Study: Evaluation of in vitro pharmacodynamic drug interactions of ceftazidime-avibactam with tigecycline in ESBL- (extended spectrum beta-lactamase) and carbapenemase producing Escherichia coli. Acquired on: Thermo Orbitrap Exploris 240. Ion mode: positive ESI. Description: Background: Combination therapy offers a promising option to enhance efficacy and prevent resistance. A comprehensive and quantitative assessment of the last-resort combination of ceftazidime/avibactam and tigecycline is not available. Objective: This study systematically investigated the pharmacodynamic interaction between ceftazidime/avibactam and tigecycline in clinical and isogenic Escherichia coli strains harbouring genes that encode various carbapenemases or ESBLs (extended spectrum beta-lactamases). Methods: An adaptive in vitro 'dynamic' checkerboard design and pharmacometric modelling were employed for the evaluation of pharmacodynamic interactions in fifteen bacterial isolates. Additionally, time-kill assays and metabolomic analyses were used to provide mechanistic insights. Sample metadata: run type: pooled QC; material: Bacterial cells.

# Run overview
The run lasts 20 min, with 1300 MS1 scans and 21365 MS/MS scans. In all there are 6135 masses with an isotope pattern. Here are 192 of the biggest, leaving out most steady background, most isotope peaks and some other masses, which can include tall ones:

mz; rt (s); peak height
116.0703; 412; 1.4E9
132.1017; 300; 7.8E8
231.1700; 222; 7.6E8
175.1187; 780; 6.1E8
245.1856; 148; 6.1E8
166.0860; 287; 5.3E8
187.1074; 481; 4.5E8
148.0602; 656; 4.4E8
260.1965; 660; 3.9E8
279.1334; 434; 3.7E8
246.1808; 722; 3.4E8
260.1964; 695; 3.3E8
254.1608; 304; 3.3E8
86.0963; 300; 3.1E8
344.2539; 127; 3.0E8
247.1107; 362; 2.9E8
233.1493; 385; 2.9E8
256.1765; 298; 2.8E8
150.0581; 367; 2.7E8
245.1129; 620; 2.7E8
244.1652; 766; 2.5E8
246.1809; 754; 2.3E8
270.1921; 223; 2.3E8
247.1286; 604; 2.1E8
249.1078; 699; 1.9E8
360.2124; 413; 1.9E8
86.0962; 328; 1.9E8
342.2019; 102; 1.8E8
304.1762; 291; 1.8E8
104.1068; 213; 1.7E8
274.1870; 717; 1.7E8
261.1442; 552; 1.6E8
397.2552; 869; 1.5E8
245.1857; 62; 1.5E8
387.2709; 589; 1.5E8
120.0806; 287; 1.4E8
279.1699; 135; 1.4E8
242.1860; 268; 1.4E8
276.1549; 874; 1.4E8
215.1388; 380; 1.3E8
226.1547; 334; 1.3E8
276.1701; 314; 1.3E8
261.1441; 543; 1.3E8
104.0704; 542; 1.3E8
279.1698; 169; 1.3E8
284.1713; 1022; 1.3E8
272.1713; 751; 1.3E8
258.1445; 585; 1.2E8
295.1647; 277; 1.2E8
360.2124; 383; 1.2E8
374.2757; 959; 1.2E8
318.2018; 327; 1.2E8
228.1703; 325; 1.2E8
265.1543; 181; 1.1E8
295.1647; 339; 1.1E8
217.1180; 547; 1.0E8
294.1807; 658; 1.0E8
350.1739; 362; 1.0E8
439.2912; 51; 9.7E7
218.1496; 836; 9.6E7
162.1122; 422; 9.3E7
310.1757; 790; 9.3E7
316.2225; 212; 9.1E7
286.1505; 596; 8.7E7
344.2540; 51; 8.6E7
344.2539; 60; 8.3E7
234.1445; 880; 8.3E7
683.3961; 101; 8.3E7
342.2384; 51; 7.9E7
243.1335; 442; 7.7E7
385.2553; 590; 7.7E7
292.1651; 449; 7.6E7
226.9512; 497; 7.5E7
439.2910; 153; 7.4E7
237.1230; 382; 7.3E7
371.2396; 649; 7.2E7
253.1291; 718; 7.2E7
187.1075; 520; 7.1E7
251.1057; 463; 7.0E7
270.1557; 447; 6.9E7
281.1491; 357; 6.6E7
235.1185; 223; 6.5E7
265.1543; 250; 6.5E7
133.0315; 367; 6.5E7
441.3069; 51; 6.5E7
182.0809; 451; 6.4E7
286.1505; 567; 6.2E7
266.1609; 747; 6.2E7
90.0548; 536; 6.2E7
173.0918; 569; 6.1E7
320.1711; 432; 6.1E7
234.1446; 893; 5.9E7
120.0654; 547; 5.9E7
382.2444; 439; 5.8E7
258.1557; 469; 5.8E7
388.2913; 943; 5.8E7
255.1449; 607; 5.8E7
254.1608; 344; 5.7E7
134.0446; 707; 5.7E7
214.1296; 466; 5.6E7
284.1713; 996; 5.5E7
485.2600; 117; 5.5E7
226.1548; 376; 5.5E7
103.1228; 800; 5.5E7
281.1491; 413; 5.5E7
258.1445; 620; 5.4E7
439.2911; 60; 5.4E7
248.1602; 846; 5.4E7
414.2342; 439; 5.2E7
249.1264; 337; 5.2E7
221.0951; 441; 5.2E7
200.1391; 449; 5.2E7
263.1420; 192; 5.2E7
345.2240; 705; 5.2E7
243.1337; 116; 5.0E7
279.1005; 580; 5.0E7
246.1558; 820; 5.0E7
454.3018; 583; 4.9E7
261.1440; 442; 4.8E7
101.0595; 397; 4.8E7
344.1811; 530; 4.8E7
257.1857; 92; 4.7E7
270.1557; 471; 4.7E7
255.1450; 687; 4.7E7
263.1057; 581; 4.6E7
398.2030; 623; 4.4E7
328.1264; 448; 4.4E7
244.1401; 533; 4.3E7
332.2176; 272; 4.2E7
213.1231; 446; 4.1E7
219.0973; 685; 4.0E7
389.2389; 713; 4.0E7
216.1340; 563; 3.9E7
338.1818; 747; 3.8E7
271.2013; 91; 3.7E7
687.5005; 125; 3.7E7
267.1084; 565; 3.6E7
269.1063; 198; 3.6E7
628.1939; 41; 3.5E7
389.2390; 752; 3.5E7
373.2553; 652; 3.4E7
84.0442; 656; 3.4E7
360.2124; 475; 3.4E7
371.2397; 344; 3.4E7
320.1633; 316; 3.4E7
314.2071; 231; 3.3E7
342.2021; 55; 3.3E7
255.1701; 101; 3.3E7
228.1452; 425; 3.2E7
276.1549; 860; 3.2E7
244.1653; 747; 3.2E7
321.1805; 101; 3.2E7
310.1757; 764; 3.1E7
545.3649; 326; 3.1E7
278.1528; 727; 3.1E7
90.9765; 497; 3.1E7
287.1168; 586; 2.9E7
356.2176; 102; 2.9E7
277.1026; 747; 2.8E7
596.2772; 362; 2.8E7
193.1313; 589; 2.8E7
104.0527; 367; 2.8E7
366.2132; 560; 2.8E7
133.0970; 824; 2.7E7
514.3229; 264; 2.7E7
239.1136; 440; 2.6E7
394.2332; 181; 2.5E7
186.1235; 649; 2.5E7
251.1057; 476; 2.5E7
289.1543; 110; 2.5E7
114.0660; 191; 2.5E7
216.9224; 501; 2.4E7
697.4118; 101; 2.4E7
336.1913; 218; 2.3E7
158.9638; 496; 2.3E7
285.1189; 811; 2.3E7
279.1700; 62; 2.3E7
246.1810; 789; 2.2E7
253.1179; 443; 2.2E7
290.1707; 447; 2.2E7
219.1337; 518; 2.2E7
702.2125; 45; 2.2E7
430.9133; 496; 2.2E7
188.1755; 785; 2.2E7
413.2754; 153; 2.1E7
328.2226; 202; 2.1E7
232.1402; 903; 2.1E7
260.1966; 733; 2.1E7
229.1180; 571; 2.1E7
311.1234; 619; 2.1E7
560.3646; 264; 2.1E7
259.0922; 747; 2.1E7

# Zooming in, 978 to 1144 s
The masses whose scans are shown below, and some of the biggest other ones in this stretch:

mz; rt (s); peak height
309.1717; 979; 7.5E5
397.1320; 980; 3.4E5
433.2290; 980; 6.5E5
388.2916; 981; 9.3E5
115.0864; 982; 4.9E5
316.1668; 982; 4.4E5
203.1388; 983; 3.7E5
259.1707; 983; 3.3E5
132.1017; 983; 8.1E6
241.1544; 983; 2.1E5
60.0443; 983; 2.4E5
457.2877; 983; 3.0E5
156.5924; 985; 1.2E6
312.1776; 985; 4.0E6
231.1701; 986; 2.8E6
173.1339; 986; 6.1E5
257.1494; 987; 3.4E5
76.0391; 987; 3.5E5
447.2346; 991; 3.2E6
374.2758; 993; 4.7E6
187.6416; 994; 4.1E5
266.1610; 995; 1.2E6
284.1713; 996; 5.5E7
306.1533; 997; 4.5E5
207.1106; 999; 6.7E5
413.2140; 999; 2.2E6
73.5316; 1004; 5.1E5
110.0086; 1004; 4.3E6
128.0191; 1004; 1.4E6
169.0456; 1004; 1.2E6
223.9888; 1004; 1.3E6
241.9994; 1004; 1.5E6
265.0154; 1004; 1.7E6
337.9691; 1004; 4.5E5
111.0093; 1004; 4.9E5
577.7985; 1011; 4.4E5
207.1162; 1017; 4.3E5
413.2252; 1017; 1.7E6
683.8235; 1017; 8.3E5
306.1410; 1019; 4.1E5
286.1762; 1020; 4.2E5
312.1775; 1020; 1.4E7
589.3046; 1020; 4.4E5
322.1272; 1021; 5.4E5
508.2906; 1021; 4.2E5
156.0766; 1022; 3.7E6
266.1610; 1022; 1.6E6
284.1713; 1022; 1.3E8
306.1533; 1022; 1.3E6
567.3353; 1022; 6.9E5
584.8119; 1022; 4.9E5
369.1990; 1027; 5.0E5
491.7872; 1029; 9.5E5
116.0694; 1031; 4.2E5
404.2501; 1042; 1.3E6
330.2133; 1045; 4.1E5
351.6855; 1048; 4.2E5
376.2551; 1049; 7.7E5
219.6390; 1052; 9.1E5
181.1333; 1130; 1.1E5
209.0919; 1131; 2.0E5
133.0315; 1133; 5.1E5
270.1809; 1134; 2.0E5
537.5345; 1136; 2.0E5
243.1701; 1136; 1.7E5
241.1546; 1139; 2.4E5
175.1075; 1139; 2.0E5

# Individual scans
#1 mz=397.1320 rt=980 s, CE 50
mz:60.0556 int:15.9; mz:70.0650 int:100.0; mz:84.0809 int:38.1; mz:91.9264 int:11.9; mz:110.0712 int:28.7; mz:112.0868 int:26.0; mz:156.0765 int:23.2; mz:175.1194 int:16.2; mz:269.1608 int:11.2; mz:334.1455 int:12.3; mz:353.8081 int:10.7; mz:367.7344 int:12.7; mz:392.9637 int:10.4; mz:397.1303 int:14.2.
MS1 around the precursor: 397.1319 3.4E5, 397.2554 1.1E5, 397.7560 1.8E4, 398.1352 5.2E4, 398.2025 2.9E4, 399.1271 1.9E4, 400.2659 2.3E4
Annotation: Ranked ion formulas (unconfirmed): C20H21N4O3S+ 0.25. Low-mass fragments fit 156.0765 C6H10N3O2+, 112.0868 C5H10N3+, 110.0712 C5H8N3+, 84.0809 C5H10N+, 70.0650 C4H8N+.

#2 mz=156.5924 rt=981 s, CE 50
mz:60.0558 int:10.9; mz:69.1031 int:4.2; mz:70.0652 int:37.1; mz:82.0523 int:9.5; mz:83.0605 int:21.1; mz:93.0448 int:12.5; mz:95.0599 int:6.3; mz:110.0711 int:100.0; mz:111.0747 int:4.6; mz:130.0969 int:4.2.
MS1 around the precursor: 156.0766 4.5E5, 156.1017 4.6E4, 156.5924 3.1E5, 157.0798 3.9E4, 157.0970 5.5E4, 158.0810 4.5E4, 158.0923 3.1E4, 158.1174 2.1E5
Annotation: Unknown.

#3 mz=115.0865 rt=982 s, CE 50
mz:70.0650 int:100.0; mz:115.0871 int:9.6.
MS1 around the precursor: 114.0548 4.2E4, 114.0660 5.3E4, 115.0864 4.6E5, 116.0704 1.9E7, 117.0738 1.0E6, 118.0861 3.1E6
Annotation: Ion formula C5H11N2O+; adduct and structure open. A better scan would help confirm this.
Peak formulas, by exact mass:
115.0871 C5H11N2O+ (precursor)
70.0650 C4H8N+ (CH3NO lost)
Ranked candidates:
Ornithine, NCCCC(N)C(=O)O as [M+H-H2O]+, p=29%
prolinamide, NC(=O)C1CCCN1 as [M+H]+, p=6%
3-aminopiperidin-2-one, NC1CCCNC1=O as [M+H]+, p=3%
other, p=62%

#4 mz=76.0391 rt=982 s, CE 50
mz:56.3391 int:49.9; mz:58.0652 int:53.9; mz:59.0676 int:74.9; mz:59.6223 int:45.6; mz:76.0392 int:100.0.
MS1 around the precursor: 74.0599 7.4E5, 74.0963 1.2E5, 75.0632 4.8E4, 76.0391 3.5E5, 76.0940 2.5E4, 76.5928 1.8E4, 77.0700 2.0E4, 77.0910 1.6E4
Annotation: Ion formula probably C2H6NO2+. Some main peaks are unassigned, so the spectrum may be mixed.

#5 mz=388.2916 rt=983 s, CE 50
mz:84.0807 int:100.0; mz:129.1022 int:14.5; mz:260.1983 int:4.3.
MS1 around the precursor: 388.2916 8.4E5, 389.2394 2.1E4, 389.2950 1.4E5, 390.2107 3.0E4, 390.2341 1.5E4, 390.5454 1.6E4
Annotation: C18H38N5O4+; most likely C18H37N5O4 as [M+H]+. No structure assigned.
Peak formulas, by exact mass:
129.1022 C6H13N2O+
84.0807 C5H10N+
Ranked candidates for C18H37N5O4 [M+H]+:
lysylleucyllysine, CC(C)CC(NC(=O)C(N)CCCCN)C(=O)NC(CCCCN)C(=O)O, p=13%
leucyllysyllysine, CC(C)CC(N)C(=O)NC(CCCCN)C(=O)NC(CCCCN)C(=O)O, p=4%
lysylisoleucyllysine, CCC(C)C(NC(=O)C(N)CCCCN)C(=O)NC(CCCCN)C(=O)O, p=4%
other, p=79%

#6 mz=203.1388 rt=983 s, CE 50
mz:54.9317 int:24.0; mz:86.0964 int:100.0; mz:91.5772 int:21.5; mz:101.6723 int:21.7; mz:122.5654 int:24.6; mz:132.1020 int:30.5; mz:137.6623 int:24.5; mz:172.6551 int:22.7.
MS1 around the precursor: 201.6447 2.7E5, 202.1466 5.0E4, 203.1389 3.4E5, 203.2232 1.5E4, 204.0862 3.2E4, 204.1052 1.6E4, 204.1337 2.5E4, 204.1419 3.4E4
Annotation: C9H19N2O3+; most likely C9H18N2O3 as [M+H]+. No structure assigned. Some main peaks are unassigned, so the spectrum may be mixed.

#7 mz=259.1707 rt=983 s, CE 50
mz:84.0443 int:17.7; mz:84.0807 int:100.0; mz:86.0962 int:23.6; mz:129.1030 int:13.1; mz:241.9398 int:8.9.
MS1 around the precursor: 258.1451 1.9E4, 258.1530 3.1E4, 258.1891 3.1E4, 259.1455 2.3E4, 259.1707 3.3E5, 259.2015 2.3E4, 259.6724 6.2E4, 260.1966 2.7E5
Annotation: Not annotated.

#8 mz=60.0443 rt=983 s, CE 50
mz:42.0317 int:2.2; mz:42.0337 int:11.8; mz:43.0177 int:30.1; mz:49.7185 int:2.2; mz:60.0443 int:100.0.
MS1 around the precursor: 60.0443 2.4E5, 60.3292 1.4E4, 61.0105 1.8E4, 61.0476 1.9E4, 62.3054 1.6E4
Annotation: [M+H]+ of C2H5NO, probably Acetamide, CC(N)=O. Likely class: Carboximidic acids and derivatives.
Peak formulas, by exact mass:
60.0443 C2H6NO+ (precursor)
43.0177 C2H3O+ (NH3 lost)
42.0337 C2H4N+ (H2O lost)
Ranked candidates for C2H5NO [M+H]+:
Acetamide, CC(N)=O, p=79%
other, p=21%

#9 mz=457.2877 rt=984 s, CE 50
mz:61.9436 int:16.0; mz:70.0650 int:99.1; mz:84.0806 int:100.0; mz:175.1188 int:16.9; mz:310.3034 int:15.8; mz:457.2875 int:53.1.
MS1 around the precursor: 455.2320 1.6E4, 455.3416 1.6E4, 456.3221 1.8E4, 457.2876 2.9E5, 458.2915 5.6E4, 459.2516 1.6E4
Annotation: Low-mass fragments fit 84.0806 C5H10N+, 70.0650 C4H8N+.

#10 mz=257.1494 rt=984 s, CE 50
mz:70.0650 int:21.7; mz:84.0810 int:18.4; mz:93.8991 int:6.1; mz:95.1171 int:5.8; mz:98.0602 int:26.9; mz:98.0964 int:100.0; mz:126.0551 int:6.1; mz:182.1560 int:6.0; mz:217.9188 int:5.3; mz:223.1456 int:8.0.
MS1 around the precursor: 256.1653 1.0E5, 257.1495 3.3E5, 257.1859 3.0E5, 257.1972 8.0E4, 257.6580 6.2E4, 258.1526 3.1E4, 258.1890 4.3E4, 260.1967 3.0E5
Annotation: C12H21N2O4+; most likely C12H20N2O4 as [M+H]+. No structure assigned. Likely class: Carboxylic acids and derivatives. The spectrum may be mixed.
Peak formulas, by exact mass:
126.0551 C6H8NO2+
98.0964 C6H12N+
98.0602 C5H8NO+
84.0810 C5H10N+
70.0650 C4H8N+
Ranked candidates for C12H20N2O4 [M+H]+:
CCC(C)C(NC(=O)CN1CCCC1=O)C(=O)O, p=10%
CC(C)CC(NC(=O)C1CCCN1C=O)C(=O)O (in silico), p=6%
CCC(C)C(NC(=O)C1CCCN1C=O)C(=O)O (in silico), p=5%
CC(C)CC(NC(=O)CN1CCCC1=O)C(=O)O, p=3%
other, p=76%

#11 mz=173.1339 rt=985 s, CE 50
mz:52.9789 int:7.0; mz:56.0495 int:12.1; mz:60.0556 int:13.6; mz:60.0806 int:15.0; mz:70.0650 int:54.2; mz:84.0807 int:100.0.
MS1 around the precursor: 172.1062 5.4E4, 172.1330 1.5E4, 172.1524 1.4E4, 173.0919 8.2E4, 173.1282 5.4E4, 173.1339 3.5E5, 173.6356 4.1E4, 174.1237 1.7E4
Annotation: Unassigned.

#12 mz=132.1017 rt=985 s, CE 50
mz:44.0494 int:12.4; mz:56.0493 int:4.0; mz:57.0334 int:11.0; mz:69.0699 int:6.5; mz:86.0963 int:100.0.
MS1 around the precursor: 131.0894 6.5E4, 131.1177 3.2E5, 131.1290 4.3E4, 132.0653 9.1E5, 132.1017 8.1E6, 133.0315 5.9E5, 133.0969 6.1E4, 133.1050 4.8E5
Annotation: Tentative: Leucine (C6H13NO2, [M+H]+), CC(C)CC(N)C(=O)O, or a close isomer. Could also be Norleucine (CCCCC(N)C(=O)O). Compound class: Carboxylic acids and derivatives.
Peak formulas, by exact mass:
86.0963 C5H12N+ (CH2O2 lost)
69.0699 C5H9+ (CH5NO2 lost)
44.0494 C2H6N+ (C4H8O2 lost)

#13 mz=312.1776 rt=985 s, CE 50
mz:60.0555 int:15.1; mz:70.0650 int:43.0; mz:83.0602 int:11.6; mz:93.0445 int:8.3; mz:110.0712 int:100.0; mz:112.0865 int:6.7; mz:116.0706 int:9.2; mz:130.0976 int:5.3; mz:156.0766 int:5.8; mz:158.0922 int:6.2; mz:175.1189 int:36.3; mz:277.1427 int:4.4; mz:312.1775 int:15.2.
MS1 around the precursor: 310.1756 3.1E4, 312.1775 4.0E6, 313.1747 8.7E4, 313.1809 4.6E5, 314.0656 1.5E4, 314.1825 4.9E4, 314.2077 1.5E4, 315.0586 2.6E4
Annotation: Tentatively arginylhistidine, N=C(N)NCCCC(N)C(=O)NC(Cc1cnc[nH]1)C(=O)O or a related isomer (C12H21N7O3, [M+H]+). Likely class: Carboxylic acids and derivatives.
Peak formulas, by exact mass:
312.1775 C12H22N7O3+ (precursor)
175.1189 C6H15N4O2+
158.0922 C6H12N3O2+
156.0766 C6H10N3O2+
130.0976 C5H12N3O+
116.0706 C5H10NO2+
112.0865 C5H10N3+
110.0712 C5H8N3+
93.0445 C5H5N2+
83.0602 C4H7N2+
70.0650 C4H8N+
Ranked candidates for C12H21N7O3 [M+H]+:
arginylhistidine, N=C(N)NCCCC(N)C(=O)NC(Cc1cnc[nH]1)C(=O)O, p=32%
histidylarginine, NC(N)=NCCCC(NC(=O)C(N)Cc1cnc[nH]1)C(=O)O, p=5%
other, p=63%

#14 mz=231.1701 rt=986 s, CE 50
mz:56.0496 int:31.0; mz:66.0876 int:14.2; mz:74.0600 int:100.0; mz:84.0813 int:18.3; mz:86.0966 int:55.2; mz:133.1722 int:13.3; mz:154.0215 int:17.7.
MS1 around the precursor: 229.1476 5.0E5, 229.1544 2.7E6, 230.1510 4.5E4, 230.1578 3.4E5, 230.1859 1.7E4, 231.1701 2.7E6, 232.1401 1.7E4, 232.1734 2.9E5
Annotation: C11H23N2O3+; most likely C11H22N2O3 as [M+H]+. No structure assigned. Likely class: Carboxylic acids and derivatives.
Peak formulas, by exact mass:
86.0966 C5H12N+
84.0813 C5H10N+
74.0600 C3H8NO+
56.0496 C3H6N+

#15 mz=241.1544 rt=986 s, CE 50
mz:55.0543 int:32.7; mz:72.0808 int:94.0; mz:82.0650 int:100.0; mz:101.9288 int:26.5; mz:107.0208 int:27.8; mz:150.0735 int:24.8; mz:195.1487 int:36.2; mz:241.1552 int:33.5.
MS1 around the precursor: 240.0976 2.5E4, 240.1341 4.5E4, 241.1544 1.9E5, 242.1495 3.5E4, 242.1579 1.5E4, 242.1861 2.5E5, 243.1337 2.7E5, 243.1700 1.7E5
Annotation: C12H21N2O3+; most likely C12H20N2O3 as [M+H]+. No structure assigned. Likely class: Carboxylic acids and derivatives.
Peak formulas, by exact mass:
241.1552 C12H21N2O3+ (precursor)
195.1487 C11H19N2O+ (CH2O2 lost)
82.0650 C5H8N+
72.0808 C4H10N+
55.0543 C4H7+

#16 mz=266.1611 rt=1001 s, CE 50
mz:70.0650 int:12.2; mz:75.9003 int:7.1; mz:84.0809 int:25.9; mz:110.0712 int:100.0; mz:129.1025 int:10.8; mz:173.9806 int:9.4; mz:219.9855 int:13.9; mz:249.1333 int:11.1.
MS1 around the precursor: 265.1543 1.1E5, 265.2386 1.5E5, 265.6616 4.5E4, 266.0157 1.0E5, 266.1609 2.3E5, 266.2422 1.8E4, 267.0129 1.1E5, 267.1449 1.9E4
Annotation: Ion formula C12H20N5O2+; adduct and structure open. This ion alone may not settle the call.
Peak formulas, by exact mass:
129.1025 C6H13N2O+
110.0712 C5H8N3+
84.0809 C5H10N+
70.0650 C4H8N+

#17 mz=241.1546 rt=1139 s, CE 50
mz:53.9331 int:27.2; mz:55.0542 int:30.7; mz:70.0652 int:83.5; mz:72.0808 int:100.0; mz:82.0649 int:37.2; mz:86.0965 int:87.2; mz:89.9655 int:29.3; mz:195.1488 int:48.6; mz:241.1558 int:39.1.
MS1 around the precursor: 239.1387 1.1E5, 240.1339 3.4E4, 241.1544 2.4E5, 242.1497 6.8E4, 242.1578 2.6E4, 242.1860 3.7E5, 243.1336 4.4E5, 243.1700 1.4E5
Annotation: Ion formula C12H21N2O3+; adduct and structure open. Likely class: Carboxylic acids and derivatives.
Peak formulas, by exact mass:
241.1558 C12H21N2O3+ (precursor)
195.1488 C11H19N2O+ (CH2O2 lost)
86.0965 C5H12N+
82.0649 C5H8N+
72.0808 C4H10N+
70.0652 C4H8N+
55.0542 C4H7+

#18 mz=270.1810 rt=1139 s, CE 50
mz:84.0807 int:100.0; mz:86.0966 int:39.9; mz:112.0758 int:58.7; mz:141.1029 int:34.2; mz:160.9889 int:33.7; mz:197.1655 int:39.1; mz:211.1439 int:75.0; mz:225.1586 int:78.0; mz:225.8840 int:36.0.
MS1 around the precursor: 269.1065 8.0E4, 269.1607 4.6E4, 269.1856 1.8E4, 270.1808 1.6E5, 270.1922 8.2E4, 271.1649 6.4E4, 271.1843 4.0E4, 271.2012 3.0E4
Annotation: Ion formula C13H24N3O3+; adduct and structure open. Likely class: Carboxylic acids and derivatives.
Peak formulas, by exact mass:
225.1586 C12H21N2O2+ (CH3NO lost)
211.1439 C11H19N2O2+ (C2H5NO lost)
197.1655 C11H21N2O+ (C2H3NO2 lost)
141.1029 C7H13N2O+
112.0758 C6H10NO+
86.0966 C5H12N+
84.0807 C5H10N+

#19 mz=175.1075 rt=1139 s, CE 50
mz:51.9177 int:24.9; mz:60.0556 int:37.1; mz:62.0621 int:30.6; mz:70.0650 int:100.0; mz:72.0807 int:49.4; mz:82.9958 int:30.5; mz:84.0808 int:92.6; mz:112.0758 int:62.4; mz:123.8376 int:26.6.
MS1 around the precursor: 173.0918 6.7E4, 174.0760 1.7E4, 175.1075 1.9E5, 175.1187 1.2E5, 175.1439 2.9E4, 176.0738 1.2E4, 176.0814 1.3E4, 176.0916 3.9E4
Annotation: Ion formula C7H15N2O3+; adduct and structure open. Likely class: Carboxylic acids and derivatives.
Peak formulas, by exact mass:
112.0758 C6H10NO+ (CH5NO2 lost)
84.0808 C5H10N+ (C2H5NO3 lost)
72.0807 C4H10N+
70.0650 C4H8N+
Ranked candidates for C7H14N2O3 [M+H]+:
N-epsilon-Formyl-L-lysine, NC(CCCCNC=O)C(=O)O, p=19%
other, p=81%

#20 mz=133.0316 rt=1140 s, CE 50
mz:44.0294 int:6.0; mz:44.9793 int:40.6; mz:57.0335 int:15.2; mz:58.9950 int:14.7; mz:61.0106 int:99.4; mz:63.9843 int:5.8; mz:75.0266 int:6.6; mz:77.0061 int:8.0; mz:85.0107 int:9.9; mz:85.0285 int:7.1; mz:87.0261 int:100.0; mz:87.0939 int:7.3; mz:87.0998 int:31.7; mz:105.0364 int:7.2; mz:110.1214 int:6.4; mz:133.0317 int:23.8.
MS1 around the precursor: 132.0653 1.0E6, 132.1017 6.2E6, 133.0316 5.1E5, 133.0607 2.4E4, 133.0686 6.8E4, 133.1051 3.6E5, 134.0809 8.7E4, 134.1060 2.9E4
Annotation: Ion formula C5H9O2S+; adduct and structure open.
Peak formulas, by exact mass:
133.0317 C5H9O2S+ (precursor)
105.0364 C4H9OS+ (CO lost)
87.0261 C4H7S+ (CH2O2 lost)
85.0285 C4H5O2+ (CH4S lost)
85.0107 C4H5S+ (CH4O2 lost)
77.0061 C2H5OS+ (C3H4O lost)
75.0266 C3H7S+ (C2H2O2 lost)
61.0106 C2H5S+ (C3H4O2 lost)
58.9950 C2H3S+ (C3H6O2 lost)
57.0335 C3H5O+ (C2H4OS lost)
44.9793 CHS+ (C4H8O2 lost)

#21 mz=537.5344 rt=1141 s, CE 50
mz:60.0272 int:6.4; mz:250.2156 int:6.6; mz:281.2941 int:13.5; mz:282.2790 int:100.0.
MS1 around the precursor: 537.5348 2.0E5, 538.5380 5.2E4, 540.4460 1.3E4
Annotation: Ion formula C34H69N2O2+; adduct and structure open. Likely class: Fatty Acyls.
Peak formulas, by exact mass:
282.2790 C18H36NO+
281.2941 C18H37N2+
250.2156 C16H28NO+

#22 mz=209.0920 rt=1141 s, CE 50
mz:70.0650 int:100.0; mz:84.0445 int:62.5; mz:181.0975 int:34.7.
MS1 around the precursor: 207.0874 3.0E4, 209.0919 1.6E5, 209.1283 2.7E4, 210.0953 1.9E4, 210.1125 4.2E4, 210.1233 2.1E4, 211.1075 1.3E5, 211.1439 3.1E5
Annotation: Ion formula C10H13N2O3+; adduct and structure open. Likely class: Carboxylic acids and derivatives.
Peak formulas, by exact mass:
181.0975 C9H13N2O2+ (CO lost)
84.0445 C4H6NO+
70.0650 C4H8N+
Ranked candidates:
1,7-diazatricyclo[7.3.0.03,7]dodecane-2,6,8-trione, O=C1C2CCC(=O)N2C(=O)C2CCCN12 as [M+H]+, p=21%
Cyclo(Pro-Glu), O=C(O)CCC1NC(=O)C2CCCN2C1=O as [M+H-H2O]+, p=10%
PyroGlu-Pro, O=C1CCC(C(=O)N2CCCC2C(=O)O)N1 as [M+H-H2O]+, p=6%
other, p=63%

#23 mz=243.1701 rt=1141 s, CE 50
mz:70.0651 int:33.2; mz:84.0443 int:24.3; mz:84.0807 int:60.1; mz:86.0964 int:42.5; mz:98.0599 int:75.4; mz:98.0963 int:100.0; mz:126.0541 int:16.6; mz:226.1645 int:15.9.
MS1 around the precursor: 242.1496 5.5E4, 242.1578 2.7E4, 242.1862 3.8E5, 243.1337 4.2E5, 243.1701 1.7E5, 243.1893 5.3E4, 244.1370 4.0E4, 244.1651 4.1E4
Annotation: Ion formula C12H23N2O3+; adduct and structure open.
Peak formulas, by exact mass:
126.0541 C6H8NO2+
98.0963 C6H12N+
98.0599 C5H8NO+
86.0964 C5H12N+
84.0807 C5H10N+
84.0443 C4H6NO+
70.0651 C4H8N+

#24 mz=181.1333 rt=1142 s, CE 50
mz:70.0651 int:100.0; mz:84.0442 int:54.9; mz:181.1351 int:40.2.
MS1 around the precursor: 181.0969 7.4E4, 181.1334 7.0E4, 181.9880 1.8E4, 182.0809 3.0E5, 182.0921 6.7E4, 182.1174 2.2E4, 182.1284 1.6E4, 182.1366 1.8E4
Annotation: Ion formula C10H17N2O+; adduct and structure open.
Peak formulas, by exact mass:
181.1351 C10H17N2O+ (precursor)
84.0442 C4H6NO+ (C6H11N lost)
70.0651 C4H8N+

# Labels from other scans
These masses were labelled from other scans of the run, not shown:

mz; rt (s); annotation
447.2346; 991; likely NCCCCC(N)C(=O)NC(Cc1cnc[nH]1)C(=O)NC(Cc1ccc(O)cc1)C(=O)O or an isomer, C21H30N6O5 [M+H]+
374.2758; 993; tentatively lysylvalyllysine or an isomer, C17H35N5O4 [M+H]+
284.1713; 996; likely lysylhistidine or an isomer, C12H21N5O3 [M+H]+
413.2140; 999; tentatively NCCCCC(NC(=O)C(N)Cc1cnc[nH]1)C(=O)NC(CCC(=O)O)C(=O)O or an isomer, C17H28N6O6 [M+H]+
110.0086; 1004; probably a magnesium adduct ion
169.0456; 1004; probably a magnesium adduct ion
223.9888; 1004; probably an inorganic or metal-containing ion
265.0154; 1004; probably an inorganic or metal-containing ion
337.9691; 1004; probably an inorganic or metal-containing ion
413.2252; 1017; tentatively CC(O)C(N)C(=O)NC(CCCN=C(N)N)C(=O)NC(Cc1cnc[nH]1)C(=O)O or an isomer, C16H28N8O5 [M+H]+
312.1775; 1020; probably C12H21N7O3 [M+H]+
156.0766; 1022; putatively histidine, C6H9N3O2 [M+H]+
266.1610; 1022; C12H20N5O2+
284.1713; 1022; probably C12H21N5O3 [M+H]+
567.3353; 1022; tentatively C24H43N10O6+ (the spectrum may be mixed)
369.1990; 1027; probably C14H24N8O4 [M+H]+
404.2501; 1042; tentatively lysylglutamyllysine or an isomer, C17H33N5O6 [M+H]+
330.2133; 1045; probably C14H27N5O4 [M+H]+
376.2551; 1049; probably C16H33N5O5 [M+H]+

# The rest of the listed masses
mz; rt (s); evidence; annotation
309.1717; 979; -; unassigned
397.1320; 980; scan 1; unassigned
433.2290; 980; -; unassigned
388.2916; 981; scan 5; probably C18H37N5O4 [M+H]+
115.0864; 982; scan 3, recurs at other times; probably C5H11N2O+ (perhaps background, or a peak's tail)
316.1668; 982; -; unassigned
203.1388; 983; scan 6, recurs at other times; probably C9H18N2O3 [M+H]+ (the spectrum may be mixed) (perhaps background, or a peak's tail)
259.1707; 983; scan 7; unassigned
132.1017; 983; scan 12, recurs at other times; tentatively Leucine or an isomer, C6H13NO2 [M+H]+ (perhaps background, or a peak's tail)
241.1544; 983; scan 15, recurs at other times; probably C12H20N2O3 [M+H]+ (perhaps background, or a peak's tail)
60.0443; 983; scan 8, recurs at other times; likely Acetamide, C2H5NO [M+H]+ (perhaps background, or a peak's tail)
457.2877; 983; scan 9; unassigned
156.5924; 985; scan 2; unassigned
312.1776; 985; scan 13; tentatively arginylhistidine or an isomer, C12H21N7O3 [M+H]+
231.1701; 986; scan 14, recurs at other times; probably C11H22N2O3 [M+H]+ (perhaps background, or a peak's tail)
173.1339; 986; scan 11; unassigned
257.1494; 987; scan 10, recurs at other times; probably C12H20N2O4 [M+H]+ (the spectrum may be mixed) (perhaps background, or a peak's tail)
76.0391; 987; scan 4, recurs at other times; tentatively C2H6NO2+ (the spectrum may be mixed) (perhaps background, or a peak's tail)
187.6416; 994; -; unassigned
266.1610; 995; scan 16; probably C12H20N5O2+
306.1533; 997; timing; probably [M+Na]+ of the molecule that gives 284.1713 (likely lysylhistidine or an isomer)
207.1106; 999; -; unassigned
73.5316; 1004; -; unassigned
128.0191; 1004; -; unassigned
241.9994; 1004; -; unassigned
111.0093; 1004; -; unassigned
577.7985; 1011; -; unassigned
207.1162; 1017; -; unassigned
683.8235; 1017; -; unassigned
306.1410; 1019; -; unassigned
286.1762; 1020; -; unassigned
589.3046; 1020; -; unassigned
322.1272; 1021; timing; probably [M+K]+ of the molecule that gives 284.1713 (C12H21N5O3)
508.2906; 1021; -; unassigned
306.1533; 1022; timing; probably [M+Na]+ of the molecule that gives 284.1713 (C12H21N5O3)
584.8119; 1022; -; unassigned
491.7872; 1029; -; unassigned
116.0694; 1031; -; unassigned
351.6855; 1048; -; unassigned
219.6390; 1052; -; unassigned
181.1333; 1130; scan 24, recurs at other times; C10H17N2O+ (perhaps background, or a peak's tail)
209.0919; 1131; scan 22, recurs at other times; C10H13N2O3+ (perhaps background, or a peak's tail)
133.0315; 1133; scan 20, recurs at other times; C5H9O2S+ (perhaps background, or a peak's tail)
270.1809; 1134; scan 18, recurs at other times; C13H24N3O3+ (perhaps background, or a peak's tail)
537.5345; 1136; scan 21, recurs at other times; C34H69N2O2+ (perhaps background, or a peak's tail)
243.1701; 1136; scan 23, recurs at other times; C12H23N2O3+ (perhaps background, or a peak's tail)
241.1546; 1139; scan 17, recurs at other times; C12H21N2O3+ (perhaps background, or a peak's tail)
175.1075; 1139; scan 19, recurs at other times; C7H15N2O3+ (perhaps background, or a peak's tail)

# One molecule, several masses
- At 996 s, 2 masses probably come from one molecule, likely lysylhistidine or an isomer (C12H21N5O3): 284.1713 [M+H]+ and 306.1533 [M+Na]+.
- At 1022 s, 3 masses probably come from one molecule, C12H21N5O3: 284.1713 [M+H]+, 306.1533 [M+Na]+ and 322.1272 [M+K]+.